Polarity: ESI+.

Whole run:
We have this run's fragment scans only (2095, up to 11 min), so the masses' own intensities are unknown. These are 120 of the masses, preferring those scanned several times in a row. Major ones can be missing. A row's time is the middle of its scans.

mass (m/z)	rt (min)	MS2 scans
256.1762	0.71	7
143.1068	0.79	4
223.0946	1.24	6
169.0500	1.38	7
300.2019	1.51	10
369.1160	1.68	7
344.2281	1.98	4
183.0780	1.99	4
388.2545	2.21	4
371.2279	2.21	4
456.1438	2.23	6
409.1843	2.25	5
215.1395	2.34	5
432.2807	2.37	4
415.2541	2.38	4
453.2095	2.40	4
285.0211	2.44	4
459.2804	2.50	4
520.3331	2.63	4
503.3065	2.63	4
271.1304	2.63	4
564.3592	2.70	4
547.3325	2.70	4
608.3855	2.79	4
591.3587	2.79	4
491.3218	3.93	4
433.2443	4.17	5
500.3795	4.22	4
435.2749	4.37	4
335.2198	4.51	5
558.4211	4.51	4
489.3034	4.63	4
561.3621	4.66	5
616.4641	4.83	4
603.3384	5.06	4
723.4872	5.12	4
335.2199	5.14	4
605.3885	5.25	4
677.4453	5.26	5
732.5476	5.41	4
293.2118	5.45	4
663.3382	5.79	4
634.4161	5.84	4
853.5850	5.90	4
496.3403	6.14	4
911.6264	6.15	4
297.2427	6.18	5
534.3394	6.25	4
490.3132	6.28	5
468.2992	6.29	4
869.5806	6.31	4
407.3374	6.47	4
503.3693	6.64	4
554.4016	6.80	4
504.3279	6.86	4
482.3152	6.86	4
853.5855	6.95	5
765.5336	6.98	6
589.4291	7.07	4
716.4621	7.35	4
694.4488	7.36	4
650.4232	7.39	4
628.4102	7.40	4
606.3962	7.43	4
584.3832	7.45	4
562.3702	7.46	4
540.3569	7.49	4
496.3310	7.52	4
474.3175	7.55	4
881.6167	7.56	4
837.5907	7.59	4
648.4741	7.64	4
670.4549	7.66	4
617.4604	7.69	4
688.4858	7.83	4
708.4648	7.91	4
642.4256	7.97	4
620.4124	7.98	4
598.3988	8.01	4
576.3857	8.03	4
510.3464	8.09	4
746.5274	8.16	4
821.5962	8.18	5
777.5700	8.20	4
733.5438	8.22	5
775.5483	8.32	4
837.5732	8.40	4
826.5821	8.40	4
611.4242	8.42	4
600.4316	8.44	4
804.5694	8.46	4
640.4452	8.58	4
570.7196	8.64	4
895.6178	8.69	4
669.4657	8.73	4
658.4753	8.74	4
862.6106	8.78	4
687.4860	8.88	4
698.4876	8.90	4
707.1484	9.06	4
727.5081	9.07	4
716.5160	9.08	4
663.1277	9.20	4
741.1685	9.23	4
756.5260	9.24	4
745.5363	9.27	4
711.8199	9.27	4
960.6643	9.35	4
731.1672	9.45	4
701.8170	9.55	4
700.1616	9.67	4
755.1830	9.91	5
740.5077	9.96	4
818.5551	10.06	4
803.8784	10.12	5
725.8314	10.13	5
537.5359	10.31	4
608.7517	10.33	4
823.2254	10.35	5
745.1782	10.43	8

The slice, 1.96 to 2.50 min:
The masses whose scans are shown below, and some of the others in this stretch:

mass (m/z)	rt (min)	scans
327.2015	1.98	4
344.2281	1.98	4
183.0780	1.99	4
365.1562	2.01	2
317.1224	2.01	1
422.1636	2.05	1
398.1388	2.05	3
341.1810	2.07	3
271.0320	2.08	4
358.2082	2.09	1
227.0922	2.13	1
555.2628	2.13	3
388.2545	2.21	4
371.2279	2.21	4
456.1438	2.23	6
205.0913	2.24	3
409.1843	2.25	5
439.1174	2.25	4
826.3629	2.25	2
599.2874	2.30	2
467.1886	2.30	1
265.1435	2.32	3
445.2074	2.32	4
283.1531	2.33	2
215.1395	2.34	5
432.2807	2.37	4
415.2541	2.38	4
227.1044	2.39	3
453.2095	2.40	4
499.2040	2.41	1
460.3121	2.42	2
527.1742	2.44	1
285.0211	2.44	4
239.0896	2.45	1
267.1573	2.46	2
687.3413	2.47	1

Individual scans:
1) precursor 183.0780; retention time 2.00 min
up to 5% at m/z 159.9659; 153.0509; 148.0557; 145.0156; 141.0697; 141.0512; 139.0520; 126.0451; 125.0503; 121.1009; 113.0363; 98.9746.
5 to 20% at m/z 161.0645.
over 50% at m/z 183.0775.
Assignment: Ion formula probably C6H16O4P+. This scan alone may not settle the call.

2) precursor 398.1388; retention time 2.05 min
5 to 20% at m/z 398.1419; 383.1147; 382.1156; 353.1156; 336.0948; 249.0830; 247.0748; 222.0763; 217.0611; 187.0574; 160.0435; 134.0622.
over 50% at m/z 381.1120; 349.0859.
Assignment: Ion formula probably C17H24N3O6S+. This scan alone may not settle the call.
Candidates for C17H23N3O6S [M+H]+, with the chance of each: 20% COC(=O)C(NC(=O)C(N)c1ccc(O)cc1)C1NC(C(=O)O)C(C)(C)S1 | 80% not listed
Annotated peaks: 398.1419 = C17H24N3O6S+ (precursor) | 381.1120 = C17H21N2O6S+ | 353.1156 = C16H21N2O5S+ | 349.0859 = C16H17N2O5S+ | 247.0748 = C9H15N2O4S+ | 222.0763 = C11H12NO4+ | 217.0611 = C11H9N2O3+ | 187.0574 = C12H11S+

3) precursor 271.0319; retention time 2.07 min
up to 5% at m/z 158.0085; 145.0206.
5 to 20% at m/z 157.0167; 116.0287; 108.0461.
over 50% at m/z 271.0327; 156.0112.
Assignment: [M+H]+ of C9H10N4O2S2, probably sulfamethizole, Cc1nnc(NS(=O)(=O)c2ccc(N)cc2)s1. Class: Benzene and substituted derivatives.
Candidates for C9H10N4O2S2 [M+H]+, with the chance of each: 89% sulfamethizole, Cc1nnc(NS(=O)(=O)c2ccc(N)cc2)s1 | 11% not listed
Annotated peaks: 271.0327 = C9H11N4O2S2+ (precursor) | 156.0112 = C6H6NO2S+ (*S(=O)(=O)c1ccc(N)cc1)

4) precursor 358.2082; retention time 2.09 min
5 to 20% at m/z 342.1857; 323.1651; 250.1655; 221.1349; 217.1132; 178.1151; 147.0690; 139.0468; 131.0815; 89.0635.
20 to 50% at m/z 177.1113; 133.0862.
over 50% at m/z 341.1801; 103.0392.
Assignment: Ion formula probably C15H28N5O5+.
Annotated peaks: 341.1801 = C15H25N4O5+ | 177.1113 = C8H17O4+ | 133.0862 = C6H13O3+ | 131.0815 = C5H11N2O2+ | 103.0392 = C4H7O3+

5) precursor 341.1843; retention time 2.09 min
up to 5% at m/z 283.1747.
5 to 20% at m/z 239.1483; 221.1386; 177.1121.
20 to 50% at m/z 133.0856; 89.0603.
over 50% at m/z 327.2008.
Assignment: Low-mass fragments fit 133.0856 C6H13O3+, 89.0603 C4H9O2+. Often a marker: 133.0856 (polyethylene glycol unit), 89.0603 (polyethylene glycol unit); isomers are possible.

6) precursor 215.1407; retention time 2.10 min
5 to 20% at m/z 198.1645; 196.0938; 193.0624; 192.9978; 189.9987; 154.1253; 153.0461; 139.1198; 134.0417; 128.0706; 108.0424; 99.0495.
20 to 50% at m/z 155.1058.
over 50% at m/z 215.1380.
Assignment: Low-mass fragments fit 128.0706 C6H10NO2+.

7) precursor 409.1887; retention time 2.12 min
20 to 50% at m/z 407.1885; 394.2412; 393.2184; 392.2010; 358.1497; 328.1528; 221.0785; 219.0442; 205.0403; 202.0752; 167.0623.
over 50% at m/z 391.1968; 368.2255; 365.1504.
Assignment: Not annotated.

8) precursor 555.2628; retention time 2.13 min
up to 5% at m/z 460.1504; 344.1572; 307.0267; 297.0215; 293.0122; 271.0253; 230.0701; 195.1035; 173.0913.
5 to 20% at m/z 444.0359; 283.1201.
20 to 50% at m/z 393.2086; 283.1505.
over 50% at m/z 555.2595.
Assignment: Losses from the precursor: C6H10O5 to 393.2086. Low-mass fragments fit 173.0913 C7H13N2O3+.

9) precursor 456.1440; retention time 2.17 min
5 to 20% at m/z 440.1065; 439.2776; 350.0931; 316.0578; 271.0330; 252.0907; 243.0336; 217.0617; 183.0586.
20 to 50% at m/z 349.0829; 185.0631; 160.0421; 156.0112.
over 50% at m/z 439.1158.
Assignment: C19H26N3O8S+; most likely C19H22N2O8S as [M+NH4]+. No structure assigned. This scan alone may not settle the call.
Annotated peaks: 439.1158 = C19H23N2O8S+ | 350.0931 = C16H18N2O5S+• | 349.0829 = C13H19NO8S+• | 316.0578 = C11H14N3O6S+ | 271.0330 = C10H9NO8+• | 252.0907 = C9H18NO5S+ | 243.0336 = C13H9NO2S+• | 185.0631 = C9H13O2S+ | 183.0586 = C8H11N2OS+ | 160.0421 = C6H10NO2S+ | 156.0112 = C6H6NO2S+

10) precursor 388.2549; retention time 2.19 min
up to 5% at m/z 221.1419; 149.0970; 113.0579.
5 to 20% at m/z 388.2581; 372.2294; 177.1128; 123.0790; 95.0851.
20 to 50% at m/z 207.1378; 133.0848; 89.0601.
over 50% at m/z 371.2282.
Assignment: [M+NH4]+ of C16H34O9; best candidate, uncertain: Octaethylene glycol, OCCOCCOCCOCCOCCOCCOCCOCCO. This scan alone may not settle the call.
Candidates for C16H34O9 [M+NH4]+, with the chance of each: 53% Octaethylene glycol, OCCOCCOCCOCCOCCOCCOCCOCCO | 47% not listed
Annotated peaks: 371.2282 = C16H35O9+ | 207.1378 = C13H19O2+ | 177.1128 = C8H17O4+ | 133.0848 = C6H13O3+ | 95.0851 = C7H11+ | 89.0601 = C4H9O2+

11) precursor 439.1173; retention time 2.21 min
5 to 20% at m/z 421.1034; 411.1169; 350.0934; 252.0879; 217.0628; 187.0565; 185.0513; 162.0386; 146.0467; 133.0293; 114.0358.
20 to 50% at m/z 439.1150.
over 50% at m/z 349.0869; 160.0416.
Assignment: Elutes with scan 9, and the two masses fit one molecule, C19H22N2O8S, as [M+NH4]+ there and [M+H]+ here. That would make the ion C19H23N2O8S+.
Annotated peaks: 439.1150 = C19H23N2O8S+ (precursor) | 350.0934 = C16H18N2O5S+• | 252.0879 = C15H12N2O2+• | 217.0628 = C8H13N2O3S+ | 162.0386 = C5H8NO5+ | 160.0416 = C6H10NO2S+ | 146.0467 = C8H6N2O+•

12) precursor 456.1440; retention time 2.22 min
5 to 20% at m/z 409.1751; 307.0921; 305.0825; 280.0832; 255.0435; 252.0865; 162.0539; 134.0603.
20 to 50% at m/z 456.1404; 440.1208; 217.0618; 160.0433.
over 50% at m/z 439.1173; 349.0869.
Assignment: C19H26N3O8S+; most likely C19H22N2O8S as [M+NH4]+. No structure assigned.
Annotated peaks: 456.1404 = C19H26N3O8S+ (precursor) | 439.1173 = C19H23N2O8S+ | 307.0921 = C14H15N2O6+ | 255.0435 = C10H11N2O4S+ | 252.0865 = C12H14NO5+ | 162.0539 = C9H8NO2+ | 160.0433 = C6H10NO2S+ | 134.0603 = C8H8NO+

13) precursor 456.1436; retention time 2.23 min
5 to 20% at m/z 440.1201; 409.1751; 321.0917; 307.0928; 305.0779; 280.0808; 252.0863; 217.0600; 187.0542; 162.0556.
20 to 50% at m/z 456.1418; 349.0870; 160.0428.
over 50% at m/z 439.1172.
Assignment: C19H26N3O8S+; most likely C19H22N2O8S as [M+NH4]+. No structure assigned.
Annotated peaks: 456.1418 = C19H26N3O8S+ (precursor) | 439.1172 = C19H23N2O8S+ | 307.0928 = C14H15N2O6+ | 280.0808 = C13H14NO6+ | 252.0863 = C12H14NO5+ | 217.0600 = C11H9N2O3+ | 162.0556 = C9H8NO2+ | 160.0428 = C6H10NO2S+

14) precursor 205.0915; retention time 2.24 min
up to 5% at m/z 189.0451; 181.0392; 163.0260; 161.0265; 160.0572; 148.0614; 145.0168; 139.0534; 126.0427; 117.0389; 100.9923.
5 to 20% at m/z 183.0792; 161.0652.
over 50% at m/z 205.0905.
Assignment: No annotation.

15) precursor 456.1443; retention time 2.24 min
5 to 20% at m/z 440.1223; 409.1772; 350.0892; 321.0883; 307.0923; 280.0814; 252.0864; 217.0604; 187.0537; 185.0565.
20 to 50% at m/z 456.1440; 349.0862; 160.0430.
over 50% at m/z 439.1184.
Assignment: C19H26N3O8S+; most likely C19H22N2O8S as [M+NH4]+. No structure assigned.

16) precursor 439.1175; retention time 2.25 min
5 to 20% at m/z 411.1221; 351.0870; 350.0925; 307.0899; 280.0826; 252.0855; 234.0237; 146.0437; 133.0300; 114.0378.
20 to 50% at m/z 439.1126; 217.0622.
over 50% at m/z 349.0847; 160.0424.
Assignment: Comes out with scan 9, and together they fit one molecule, C19H22N2O8S, as [M+NH4]+ there and [M+H]+ here. That would make the ion C19H23N2O8S+.
Annotated peaks: 439.1126 = C19H23N2O8S+ (precursor) | 411.1221 = C18H23N2O7S+ | 350.0925 = C16H18N2O5S+• | 349.0847 = C16H17N2O5S+ | 307.0899 = C18H15N2OS+ | 252.0855 = C12H14NO5+ | 234.0237 = C7H8NO8+ | 160.0424 = C6H10NO2S+ | 146.0437 = C5H8NO4+ | 114.0378 = C5H8NS+

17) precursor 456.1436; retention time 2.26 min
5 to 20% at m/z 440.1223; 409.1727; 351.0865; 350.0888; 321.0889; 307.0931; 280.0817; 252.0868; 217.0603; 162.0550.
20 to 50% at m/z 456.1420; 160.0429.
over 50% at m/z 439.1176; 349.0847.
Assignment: C19H26N3O8S+; most likely C19H22N2O8S as [M+NH4]+. No structure assigned.
Annotated peaks: 456.1420 = C19H26N3O8S+ (precursor) | 439.1176 = C19H23N2O8S+ | 349.0847 = C16H17N2O5S+ | 321.0889 = C15H17N2O4S+ | 307.0931 = C14H15N2O6+ | 280.0817 = C13H14NO6+ | 252.0868 = C12H14NO5+ | 217.0603 = C11H9N2O3+ | 162.0550 = C9H8NO2+ | 160.0429 = C6H10NO2S+

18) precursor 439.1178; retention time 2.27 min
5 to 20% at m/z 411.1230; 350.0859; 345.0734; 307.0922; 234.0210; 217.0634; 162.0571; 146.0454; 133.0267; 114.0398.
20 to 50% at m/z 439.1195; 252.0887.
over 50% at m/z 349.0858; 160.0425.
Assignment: Appears at about the same time as scan 9, and the two masses fit one molecule, C19H22N2O8S, as [M+NH4]+ there and [M+H]+ here. That would make the ion C19H23N2O8S+.
Annotated peaks: 439.1195 = C19H23N2O8S+ (precursor) | 411.1230 = C18H23N2O7S+ | 350.0859 = C16H16NO8+ | 349.0858 = C16H17N2O5S+ | 345.0734 = C13H17N2O7S+ | 307.0922 = C14H15N2O6+ | 234.0210 = C11H8NO3S+ | 162.0571 = C6H12NO2S+ | 160.0425 = C6H10NO2S+ | 146.0454 = C5H8NO4+

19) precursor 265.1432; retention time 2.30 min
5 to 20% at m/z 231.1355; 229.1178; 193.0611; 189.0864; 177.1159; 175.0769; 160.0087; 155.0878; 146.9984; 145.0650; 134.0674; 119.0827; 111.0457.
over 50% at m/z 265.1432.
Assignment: Ion formula probably C15H21O4+.

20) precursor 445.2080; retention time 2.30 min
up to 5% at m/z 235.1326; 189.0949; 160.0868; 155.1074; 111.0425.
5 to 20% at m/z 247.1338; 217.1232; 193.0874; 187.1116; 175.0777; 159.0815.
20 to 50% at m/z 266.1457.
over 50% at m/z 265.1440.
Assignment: [M+H]+ of C21H32O10; probably dihydrophaseic acid 4-O-glucoside, CC(C=CC1(O)C2(C)COC1(C)CC(OC1OC(CO)C(O)C(O)C1O)C2)=CC(=O)O or a near isomer. This scan alone may not settle the call.
Annotated peaks: 265.1440 = C15H21O4+ | 235.1326 = C14H19O3+ | 187.1116 = C13H15O+

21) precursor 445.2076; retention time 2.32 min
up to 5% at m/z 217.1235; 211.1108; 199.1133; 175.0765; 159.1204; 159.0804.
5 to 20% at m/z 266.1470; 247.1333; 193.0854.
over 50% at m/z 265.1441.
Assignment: Tentatively dihydrophaseic acid 4-O-glucoside, CC(C=CC1(O)C2(C)COC1(C)CC(OC1OC(CO)C(O)C(O)C1O)C2)=CC(=O)O or a related isomer (C21H32O10, [M+H]+). Class: Prenol lipids.
Annotated peaks: 265.1441 = C15H21O4+ | 247.1333 = C15H19O3+ | 211.1108 = C15H15O+ | 193.0854 = C11H13O3+

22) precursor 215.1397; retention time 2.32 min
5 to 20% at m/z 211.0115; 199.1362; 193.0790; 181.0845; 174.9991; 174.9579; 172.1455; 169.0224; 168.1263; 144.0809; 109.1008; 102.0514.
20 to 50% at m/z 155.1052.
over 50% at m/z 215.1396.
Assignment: Composition C10H19N2O3+; not identified further. This scan alone may not settle the call.

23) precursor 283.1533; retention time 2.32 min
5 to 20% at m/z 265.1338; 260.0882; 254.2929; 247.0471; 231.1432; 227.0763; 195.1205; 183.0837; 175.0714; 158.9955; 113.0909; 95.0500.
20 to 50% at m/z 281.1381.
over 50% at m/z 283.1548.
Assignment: Composition C15H23O5+; not identified further. This scan alone may not settle the call.

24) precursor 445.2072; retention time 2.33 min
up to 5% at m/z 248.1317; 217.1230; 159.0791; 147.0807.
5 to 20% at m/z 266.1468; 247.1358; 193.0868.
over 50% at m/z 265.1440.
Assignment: Tentatively dihydrophaseic acid 4-O-glucoside, CC(C=CC1(O)C2(C)COC1(C)CC(OC1OC(CO)C(O)C(O)C1O)C2)=CC(=O)O or a related isomer (C21H32O10, [M+H]+). This scan alone may not settle the call.
Annotated peaks: 265.1440 = C15H21O4+

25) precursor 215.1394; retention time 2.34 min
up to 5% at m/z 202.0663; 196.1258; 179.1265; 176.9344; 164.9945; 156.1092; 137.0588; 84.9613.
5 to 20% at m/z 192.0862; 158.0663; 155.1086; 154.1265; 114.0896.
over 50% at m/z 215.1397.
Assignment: Composition C10H19N2O3+; not identified further. This scan alone may not settle the call.

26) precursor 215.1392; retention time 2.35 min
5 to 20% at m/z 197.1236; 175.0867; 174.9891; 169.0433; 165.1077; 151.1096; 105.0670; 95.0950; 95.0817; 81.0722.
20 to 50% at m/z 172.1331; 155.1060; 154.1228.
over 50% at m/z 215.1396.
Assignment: C10H19N2O3+; most likely C10H18N2O3 as [M+H]+. No structure assigned.

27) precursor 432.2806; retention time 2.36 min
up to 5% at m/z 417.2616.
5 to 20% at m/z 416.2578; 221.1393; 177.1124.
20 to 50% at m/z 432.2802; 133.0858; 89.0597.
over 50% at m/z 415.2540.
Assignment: [M+NH4]+ of C18H38O10, probably Nonaethylene glycol, OCCOCCOCCOCCOCCOCCOCCOCCOCCO. Class: Organooxygen compounds.
Candidates for C18H38O10 [M+NH4]+, with the chance of each: 87% Nonaethylene glycol, OCCOCCOCCOCCOCCOCCOCCOCCOCCO | 13% not listed
Annotated peaks: 432.2802 = C18H42NO10+ (precursor) | 415.2540 = C18H39O10+ | 177.1124 = C8H17O4+ (*CCOCCOCCOCCO) | 133.0858 = C6H13O3+ (*CCOCCOCCO) | 89.0597 = C4H9O2+ (*CCOCCO)

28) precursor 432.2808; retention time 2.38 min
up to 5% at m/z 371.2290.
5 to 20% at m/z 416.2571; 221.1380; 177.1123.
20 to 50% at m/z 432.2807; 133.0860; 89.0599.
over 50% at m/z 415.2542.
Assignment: [M+NH4]+ of C18H38O10, probably Nonaethylene glycol, OCCOCCOCCOCCOCCOCCOCCOCCOCCO. Class: Organooxygen compounds.
Candidates for C18H38O10 [M+NH4]+, with the chance of each: 87% Nonaethylene glycol, OCCOCCOCCOCCOCCOCCOCCOCCOCCO | 13% not listed
Annotated peaks: 432.2807 = C18H42NO10+ (precursor) | 415.2542 = C18H39O10+ | 221.1380 = C10H21O5+ (*CCOCCOCCOCCOCCO) | 177.1123 = C8H17O4+ (*CCOCCOCCOCCO) | 133.0860 = C6H13O3+ (*CCOCCOCCO) | 89.0599 = C4H9O2+ (*CCOCCO)

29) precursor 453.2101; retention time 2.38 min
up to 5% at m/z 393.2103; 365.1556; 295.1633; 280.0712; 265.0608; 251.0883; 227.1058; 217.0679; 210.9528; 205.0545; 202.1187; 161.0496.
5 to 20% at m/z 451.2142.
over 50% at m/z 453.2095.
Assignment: Comes out with scan 27, and the two masses fit one molecule, C18H38O10, as [M+NH4]+ there and [M+K]+ here. So this ion is probably C18H38KO10+.

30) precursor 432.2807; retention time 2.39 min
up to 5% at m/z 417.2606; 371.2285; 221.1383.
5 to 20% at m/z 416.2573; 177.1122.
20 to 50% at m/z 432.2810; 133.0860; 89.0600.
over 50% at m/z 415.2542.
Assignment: [M+NH4]+ of C18H38O10, probably Nonaethylene glycol, OCCOCCOCCOCCOCCOCCOCCOCCOCCO. Class: Organooxygen compounds.
Candidates for C18H38O10 [M+NH4]+, with the chance of each: 87% Nonaethylene glycol, OCCOCCOCCOCCOCCOCCOCCOCCOCCO | 13% not listed
Annotated peaks: 432.2810 = C18H42NO10+ (precursor) | 415.2542 = C18H39O10+ | 221.1383 = C10H21O5+ (*CCOCCOCCOCCOCCO) | 177.1122 = C8H17O4+ (*CCOCCOCCOCCO) | 133.0860 = C6H13O3+ (*CCOCCOCCO) | 89.0600 = C4H9O2+ (*CCOCCO)

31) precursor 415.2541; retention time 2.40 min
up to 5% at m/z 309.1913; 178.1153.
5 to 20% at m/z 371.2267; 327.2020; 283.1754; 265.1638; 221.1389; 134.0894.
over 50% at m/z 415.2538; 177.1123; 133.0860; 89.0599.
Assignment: Appears at about the same time as scan 27, and together they fit one molecule, C18H38O10, as [M+NH4]+ there and [M+H]+ here. C18H38O10, seen as [M+H]+. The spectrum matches Nonaethylene glycol, OCCOCCOCCOCCOCCOCCOCCOCCOCCO (MSI level 2). A positional isomer or stereoisomer could give the same spectrum. Belongs to Organooxygen compounds.
Annotated peaks: 415.2538 = C18H39O10+ (precursor) | 371.2267 = C16H35O9+ | 327.2020 = C14H31O8+ (*OCCOCCOCCOCCOCCOCCOCCO) | 309.1913 = C14H29O7+ (*CCOCCOCCOCCOCCOCCOCCO) | 283.1754 = C12H27O7+ (*OCCOCCOCCOCCOCCOCCO) | 265.1638 = C12H25O6+ (*CCOCCOCCOCCOCCOCCO) | 221.1389 = C10H21O5+ (*CCOCCOCCOCCOCCO) | 177.1123 = C8H17O4+ (*CCOCCOCCOCCO) | 133.0860 = C6H13O3+ (*CCOCCOCCO) | 89.0599 = C4H9O2+ (*CCOCCO)

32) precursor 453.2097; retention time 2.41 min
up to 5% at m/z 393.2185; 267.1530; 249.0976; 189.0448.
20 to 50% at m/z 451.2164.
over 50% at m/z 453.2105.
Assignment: Elutes with scan 27, and together they fit one molecule, C18H38O10, as [M+NH4]+ there and [M+K]+ here. The ion is then C18H38KO10+.

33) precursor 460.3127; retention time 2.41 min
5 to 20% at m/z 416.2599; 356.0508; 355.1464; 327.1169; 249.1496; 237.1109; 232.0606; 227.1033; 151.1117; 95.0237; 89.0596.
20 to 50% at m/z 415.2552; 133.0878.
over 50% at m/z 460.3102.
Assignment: Losses from the precursor: C2H7N to 415.2552. Low-mass fragments fit 151.1117 C10H15O+, 95.0237 C4H3N2O+, 89.0596 C4H9O2+. Often a marker: 89.0596 (polyethylene glycol unit); isomers are possible.

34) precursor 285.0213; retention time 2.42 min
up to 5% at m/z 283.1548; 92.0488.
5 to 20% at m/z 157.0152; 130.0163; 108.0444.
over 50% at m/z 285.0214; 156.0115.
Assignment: [M+H]+ of C10H9ClN4O2S, probably Sulfachloropyridazine, Nc1ccc(S(=O)(=O)Nc2ccc(Cl)nn2)cc1. Class: Benzene and substituted derivatives.
Candidates for C10H9ClN4O2S [M+H]+, with the chance of each: 90% Sulfachloropyridazine, Nc1ccc(S(=O)(=O)Nc2ccc(Cl)nn2)cc1 | 4% Sulfaclozine, Nc1ccc(S(=O)(=O)Nc2cncc(Cl)n2)cc1 | 6% not listed
Annotated peaks: 285.0214 = C10H10ClN4O2S+ (precursor) | 156.0115 = C6H6NO2S+ (*S(=O)(=O)c1ccc(N)cc1) | 130.0163 = C4H5ClN3+ (*Nc1ccc(Cl)nn1) | 108.0444 = C6H6NO+

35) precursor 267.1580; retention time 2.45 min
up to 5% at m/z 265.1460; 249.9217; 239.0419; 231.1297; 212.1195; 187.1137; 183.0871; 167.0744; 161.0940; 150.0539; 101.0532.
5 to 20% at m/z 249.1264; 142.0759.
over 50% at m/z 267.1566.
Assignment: Ion formula probably C13H24NaO4+. This scan alone may not settle the call.

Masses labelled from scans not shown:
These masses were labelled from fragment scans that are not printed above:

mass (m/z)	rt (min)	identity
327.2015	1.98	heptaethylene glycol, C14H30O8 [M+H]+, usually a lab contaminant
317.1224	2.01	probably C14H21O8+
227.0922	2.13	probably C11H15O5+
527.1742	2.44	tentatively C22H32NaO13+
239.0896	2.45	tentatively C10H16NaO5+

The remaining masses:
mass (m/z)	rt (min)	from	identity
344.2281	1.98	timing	probably [M+NH4]+ of the molecule that gives 327.2015 (heptaethylene glycol), usually a lab contaminant
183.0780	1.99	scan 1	tentatively C6H16O4P+, in a PEG-type series, so probably a contaminant
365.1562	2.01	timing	probably [M+K]+ of the molecule that gives 327.2015 (heptaethylene glycol), usually a lab contaminant
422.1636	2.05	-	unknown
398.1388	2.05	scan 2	tentatively C17H24N3O6S+
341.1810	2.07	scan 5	unknown
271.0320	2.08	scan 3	likely sulfamethizole, C9H10N4O2S2 [M+H]+, often an added standard
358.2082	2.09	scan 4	tentatively C15H28N5O5+
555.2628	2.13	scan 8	unknown
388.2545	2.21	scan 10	tentatively Octaethylene glycol, C16H34O9 [M+NH4]+, usually a lab contaminant
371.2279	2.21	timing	probably [M+H]+ of the molecule that gives 388.2545 (tentatively Octaethylene glycol), usually a lab contaminant
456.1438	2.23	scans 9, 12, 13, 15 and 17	probably C19H22N2O8S [M+NH4]+
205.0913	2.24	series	probably a PEG-type polymer or detergent, one of a series 44.026 Da apart in neutral mass
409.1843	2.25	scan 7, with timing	probably [M+K]+ of the molecule that gives 388.2545 (tentatively Octaethylene glycol), usually a lab contaminant
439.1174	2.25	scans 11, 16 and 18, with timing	probably [M+H]+ of the molecule that gives 456.1438 (C19H22N2O8S)
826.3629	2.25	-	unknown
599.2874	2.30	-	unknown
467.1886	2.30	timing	probably [M+Na]+ of the molecule that gives 445.2074 (likely dihydrophaseic acid 4-O-glucoside or an isomer)
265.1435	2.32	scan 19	tentatively C15H21O4+
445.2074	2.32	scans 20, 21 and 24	likely dihydrophaseic acid 4-O-glucoside or an isomer, C21H32O10 [M+H]+
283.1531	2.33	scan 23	probably C15H23O5+
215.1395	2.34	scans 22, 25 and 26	probably C10H18N2O3 [M+H]+
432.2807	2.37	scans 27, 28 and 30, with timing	probably [M+NH4]+ of the molecule that gives 415.2541 (putatively Nonaethylene glycol), usually a lab contaminant
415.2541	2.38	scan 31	putatively Nonaethylene glycol, C18H38O10 [M+H]+, usually a lab contaminant
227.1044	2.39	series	probably a PEG-type polymer or detergent, one of a series 44.026 Da apart in neutral mass
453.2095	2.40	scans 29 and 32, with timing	probably [M+K]+ of the molecule that gives 415.2541 (putatively Nonaethylene glycol), usually a lab contaminant
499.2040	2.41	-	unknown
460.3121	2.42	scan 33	unknown
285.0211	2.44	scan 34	likely Sulfachloropyridazine, C10H9ClN4O2S [M+H]+, often an added standard
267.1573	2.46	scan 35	tentatively C13H24NaO4+
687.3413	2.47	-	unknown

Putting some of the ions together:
- At 1.98 min, 3 masses probably come from one molecule, heptaethylene glycol (C14H30O8), usually a lab contaminant: 327.2015 [M+H]+, 344.2281 [M+NH4]+ and 365.1562 [M+K]+.
- At 2.21 min, 3 masses probably come from one molecule, tentatively Octaethylene glycol (C16H34O9), usually a lab contaminant: 388.2545 [M+NH4]+, 371.2279 [M+H]+ and 409.1843 [M+K]+.
- At 2.23 min, 2 masses probably come from one molecule, C19H22N2O8S: 456.1438 [M+NH4]+ and 439.1174 [M+H]+.
- At 2.32 min, 2 masses probably come from one molecule, likely dihydrophaseic acid 4-O-glucoside or an isomer (C21H32O10): 445.2074 [M+H]+ and 467.1886 [M+Na]+.
- At 2.38 min, 3 masses probably come from one molecule, putatively Nonaethylene glycol (C18H38O10), usually a lab contaminant: 415.2541 [M+H]+, 432.2807 [M+NH4]+ and 453.2095 [M+K]+.